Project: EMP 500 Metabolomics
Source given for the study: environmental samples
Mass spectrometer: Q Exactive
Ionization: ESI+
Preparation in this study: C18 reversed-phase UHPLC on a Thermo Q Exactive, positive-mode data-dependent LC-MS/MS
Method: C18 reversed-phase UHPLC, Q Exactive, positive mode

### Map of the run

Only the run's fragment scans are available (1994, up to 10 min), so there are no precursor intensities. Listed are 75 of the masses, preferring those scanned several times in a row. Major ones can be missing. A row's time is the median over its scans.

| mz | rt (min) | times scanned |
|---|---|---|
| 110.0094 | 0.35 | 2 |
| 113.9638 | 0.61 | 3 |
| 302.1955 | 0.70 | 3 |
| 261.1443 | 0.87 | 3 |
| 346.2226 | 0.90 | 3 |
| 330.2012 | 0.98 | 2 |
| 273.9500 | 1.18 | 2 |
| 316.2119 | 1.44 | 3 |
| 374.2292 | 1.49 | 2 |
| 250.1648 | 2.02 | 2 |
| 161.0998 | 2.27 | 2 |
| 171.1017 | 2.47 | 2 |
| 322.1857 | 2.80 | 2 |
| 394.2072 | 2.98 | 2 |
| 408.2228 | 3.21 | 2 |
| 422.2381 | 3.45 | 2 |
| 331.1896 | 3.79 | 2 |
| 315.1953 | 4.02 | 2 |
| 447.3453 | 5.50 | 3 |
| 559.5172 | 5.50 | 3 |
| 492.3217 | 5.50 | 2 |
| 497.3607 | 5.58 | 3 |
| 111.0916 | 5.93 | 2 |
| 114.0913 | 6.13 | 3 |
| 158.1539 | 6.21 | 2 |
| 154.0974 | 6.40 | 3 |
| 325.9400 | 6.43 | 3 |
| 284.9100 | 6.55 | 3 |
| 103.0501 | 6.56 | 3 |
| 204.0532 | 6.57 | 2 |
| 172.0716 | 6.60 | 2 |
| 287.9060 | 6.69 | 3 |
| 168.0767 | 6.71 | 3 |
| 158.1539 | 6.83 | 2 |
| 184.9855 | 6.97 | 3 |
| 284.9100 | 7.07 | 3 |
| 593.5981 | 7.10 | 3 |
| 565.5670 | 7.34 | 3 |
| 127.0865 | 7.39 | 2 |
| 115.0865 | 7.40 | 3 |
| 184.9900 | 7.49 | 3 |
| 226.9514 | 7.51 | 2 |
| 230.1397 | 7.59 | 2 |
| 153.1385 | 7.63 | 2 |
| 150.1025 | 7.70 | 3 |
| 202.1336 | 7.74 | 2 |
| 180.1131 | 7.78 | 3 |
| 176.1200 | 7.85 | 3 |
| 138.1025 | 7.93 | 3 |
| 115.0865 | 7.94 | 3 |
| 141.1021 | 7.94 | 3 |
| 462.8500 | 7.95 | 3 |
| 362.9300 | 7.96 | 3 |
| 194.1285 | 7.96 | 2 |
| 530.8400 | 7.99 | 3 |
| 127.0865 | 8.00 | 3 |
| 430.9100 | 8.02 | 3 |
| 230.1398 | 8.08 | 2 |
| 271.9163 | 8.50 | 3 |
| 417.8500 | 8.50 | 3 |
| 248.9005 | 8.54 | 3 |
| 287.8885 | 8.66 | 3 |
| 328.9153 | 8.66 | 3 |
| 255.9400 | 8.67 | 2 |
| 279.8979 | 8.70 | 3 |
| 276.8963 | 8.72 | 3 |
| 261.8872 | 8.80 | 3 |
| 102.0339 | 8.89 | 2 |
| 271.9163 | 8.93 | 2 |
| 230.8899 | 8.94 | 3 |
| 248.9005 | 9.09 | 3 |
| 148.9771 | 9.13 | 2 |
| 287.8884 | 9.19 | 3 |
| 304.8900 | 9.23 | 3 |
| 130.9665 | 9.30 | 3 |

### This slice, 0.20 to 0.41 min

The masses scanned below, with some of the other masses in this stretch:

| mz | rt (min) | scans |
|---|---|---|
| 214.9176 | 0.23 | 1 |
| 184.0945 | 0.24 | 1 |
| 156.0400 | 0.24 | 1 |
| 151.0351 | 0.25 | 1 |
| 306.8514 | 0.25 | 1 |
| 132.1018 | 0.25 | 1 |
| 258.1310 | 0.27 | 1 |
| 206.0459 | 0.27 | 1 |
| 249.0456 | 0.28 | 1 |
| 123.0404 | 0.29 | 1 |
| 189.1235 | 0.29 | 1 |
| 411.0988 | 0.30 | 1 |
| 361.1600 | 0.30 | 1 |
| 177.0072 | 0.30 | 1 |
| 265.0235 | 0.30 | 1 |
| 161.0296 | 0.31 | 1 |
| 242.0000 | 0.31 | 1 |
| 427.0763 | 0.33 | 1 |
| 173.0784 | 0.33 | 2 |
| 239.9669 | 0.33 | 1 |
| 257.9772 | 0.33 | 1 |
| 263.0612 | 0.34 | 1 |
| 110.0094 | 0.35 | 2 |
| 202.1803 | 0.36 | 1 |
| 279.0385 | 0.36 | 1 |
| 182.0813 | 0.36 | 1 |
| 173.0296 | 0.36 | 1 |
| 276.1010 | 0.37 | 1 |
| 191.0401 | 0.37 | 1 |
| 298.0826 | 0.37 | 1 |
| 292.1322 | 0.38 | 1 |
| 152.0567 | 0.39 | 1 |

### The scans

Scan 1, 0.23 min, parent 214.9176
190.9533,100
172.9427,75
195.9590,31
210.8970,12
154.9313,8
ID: Likely inorganic or metal-containing ion. A better scan would help confirm this. Confidence 0.76.

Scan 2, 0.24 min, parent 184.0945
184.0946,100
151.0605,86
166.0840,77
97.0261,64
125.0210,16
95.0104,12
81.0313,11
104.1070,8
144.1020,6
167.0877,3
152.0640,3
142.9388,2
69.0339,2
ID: C7H15NNaO3+; most likely C7H15NO3 as [M+Na]+. No structure assigned. Confidence 0.83. Likely class: Carboxylic acids and derivatives.

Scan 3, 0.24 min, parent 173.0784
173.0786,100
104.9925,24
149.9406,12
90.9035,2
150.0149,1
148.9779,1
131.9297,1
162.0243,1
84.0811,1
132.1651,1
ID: Ion formula probably C6H14NaO4+. A better scan would help confirm this.

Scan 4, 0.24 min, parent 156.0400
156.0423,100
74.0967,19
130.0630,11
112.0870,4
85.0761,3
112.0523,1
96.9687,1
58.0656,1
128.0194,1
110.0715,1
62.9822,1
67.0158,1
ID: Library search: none. Formula: undetermined.

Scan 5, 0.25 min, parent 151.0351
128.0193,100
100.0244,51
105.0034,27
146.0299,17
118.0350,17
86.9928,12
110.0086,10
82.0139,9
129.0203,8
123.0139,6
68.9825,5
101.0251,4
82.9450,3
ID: Probably not a sample metabolite as such: magnesium adduct ion, MgC5H7N2O2+. Confidence 0.79.

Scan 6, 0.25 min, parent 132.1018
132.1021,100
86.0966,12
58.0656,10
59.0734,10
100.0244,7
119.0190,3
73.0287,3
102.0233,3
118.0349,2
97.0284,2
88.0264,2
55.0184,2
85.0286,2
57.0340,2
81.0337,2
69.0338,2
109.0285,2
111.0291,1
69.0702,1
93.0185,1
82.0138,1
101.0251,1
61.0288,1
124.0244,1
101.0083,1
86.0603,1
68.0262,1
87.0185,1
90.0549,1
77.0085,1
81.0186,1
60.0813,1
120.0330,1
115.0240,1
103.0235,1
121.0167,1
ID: Fragment formulas: 86.0966 C5H12N+, 73.0287 C3H5O2+, 58.0656 C3H8N+. C6H14NO2+; most likely C6H13NO2 as [M+H]+. No structure assigned. Confidence 0.79. Likely class: Carboxylic acids and derivatives.

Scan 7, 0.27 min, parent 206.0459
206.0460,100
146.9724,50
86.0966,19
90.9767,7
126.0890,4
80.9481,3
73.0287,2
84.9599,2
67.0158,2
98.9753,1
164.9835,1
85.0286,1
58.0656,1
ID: Assigned ions: 146.9724 C2H4NaO4S+, 126.0890 C5H13NNaO+, 86.0966 C5H12N+, 73.0287 C3H5O2+. [M+Na]+ of C5H13NO4S, probably choline sulfate, C[N+](C)(C)CCOS(=O)(=O)[O-]. Confidence 0.79. Likely class: Organic sulfuric acids and derivatives.
Structure candidates for C5H13NO4S [M+Na]+, most likely first:
  choline sulfate, C[N+](C)(C)CCOS(=O)(=O)[O-], p=79%
  none of these, p=21%

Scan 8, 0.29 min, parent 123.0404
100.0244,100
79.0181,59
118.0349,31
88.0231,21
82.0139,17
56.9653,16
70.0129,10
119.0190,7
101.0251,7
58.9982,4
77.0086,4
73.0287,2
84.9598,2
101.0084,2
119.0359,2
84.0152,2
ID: Probably not a sample metabolite as such: magnesium adduct ion, MgC4H7N2O+. A better scan would help confirm this. Confidence 0.85.

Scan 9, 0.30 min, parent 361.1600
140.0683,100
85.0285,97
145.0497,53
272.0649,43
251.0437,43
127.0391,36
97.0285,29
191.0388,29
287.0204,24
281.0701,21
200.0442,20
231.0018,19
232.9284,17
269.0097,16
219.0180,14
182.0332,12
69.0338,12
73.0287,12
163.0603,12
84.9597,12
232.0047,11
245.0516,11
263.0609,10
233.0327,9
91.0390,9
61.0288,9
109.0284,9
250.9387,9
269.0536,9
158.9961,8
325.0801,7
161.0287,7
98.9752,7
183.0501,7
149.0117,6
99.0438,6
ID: The ion is C15H25N2O8+. Confidence 0.91.

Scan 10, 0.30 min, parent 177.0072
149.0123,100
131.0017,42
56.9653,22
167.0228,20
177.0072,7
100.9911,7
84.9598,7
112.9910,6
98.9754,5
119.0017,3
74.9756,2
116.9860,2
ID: Probably not a sample metabolite as such: calcium adduct ion, CaC4H9O5+. Confidence 0.97.

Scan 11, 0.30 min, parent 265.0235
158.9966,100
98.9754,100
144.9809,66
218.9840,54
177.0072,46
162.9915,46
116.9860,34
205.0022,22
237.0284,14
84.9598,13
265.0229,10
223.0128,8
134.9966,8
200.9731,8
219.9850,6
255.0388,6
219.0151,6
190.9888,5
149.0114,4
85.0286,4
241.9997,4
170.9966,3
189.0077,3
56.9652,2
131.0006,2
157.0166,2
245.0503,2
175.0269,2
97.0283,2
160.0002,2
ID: Probably not a sample metabolite as such: calcium adduct ion, CaC8H12NO5Na+. Confidence 0.68.

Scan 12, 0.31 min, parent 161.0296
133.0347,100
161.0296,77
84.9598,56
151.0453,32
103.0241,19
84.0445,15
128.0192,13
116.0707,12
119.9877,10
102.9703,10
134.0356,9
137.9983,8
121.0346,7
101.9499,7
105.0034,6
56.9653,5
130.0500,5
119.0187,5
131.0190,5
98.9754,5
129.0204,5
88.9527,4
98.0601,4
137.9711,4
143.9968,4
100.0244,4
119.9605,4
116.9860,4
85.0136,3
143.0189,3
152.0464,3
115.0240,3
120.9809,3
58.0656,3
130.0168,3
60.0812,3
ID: Probably not a sample metabolite as such: magnesium adduct ion, MgC4H9O5+. A better scan would help confirm this. Confidence 0.92.

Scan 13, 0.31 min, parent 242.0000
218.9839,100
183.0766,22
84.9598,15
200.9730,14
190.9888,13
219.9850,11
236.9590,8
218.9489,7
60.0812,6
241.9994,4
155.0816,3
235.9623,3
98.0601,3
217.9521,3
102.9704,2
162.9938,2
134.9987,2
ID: Likely inorganic or metal-containing ion. Confidence 0.80.

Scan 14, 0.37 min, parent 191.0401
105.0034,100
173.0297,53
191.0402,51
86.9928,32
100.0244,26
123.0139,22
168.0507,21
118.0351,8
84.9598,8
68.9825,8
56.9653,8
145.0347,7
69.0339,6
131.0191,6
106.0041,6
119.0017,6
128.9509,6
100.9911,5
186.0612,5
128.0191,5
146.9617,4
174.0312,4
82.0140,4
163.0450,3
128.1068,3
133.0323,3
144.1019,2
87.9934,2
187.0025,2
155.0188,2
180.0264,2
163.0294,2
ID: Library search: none. Formula: undetermined. Neutral losses: H2O to 173.0297.

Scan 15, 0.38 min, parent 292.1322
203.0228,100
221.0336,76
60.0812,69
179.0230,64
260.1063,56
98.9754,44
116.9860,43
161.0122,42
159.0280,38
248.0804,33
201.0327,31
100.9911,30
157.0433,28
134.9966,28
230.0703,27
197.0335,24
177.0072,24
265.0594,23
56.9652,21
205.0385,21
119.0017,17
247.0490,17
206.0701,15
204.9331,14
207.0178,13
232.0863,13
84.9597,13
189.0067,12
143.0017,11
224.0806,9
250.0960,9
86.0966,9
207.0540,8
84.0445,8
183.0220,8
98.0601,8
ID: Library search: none. Formula: undetermined. Neutral losses: CH4O to 260.1063. By mass alone: 86.0966 C5H12N+, 84.0445 C4H6NO+, 60.0812 C3H10N+.

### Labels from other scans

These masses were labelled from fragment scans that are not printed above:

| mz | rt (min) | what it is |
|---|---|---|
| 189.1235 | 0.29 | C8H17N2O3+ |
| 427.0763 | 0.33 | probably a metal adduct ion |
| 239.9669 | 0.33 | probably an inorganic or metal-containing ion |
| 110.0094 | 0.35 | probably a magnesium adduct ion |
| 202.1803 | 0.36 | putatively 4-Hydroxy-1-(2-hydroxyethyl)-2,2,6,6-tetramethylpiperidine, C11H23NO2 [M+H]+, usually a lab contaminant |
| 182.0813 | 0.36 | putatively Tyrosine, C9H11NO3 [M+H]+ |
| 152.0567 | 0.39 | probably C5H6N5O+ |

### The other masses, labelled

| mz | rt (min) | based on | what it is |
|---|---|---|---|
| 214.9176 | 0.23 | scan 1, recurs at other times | probably an inorganic or metal-containing ion (perhaps background, or a peak's tail) |
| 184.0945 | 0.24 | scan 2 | probably C7H15NO3 [M+Na]+ |
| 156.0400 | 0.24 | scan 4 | unlabelled |
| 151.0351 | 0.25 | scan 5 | probably a magnesium adduct ion |
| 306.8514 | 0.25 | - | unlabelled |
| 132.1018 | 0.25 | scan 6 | probably C6H13NO2 [M+H]+ |
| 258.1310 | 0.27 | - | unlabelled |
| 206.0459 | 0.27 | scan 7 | likely choline sulfate, C5H13NO4S [M+Na]+ |
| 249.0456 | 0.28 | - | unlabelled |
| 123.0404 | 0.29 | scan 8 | probably a magnesium adduct ion |
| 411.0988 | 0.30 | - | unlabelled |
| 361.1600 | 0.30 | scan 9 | C15H25N2O8+ |
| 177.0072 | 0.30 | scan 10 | probably a calcium adduct ion |
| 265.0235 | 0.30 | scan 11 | probably a calcium adduct ion |
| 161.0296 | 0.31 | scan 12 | probably a magnesium adduct ion |
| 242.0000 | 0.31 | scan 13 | probably an inorganic or metal-containing ion |
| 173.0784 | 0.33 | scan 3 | tentatively C6H14NaO4+ |
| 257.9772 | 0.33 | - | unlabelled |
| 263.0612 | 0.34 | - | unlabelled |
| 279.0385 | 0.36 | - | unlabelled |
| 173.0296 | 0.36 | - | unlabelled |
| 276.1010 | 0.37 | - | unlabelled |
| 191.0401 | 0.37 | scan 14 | unlabelled |
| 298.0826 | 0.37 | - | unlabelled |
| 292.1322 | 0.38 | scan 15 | unlabelled |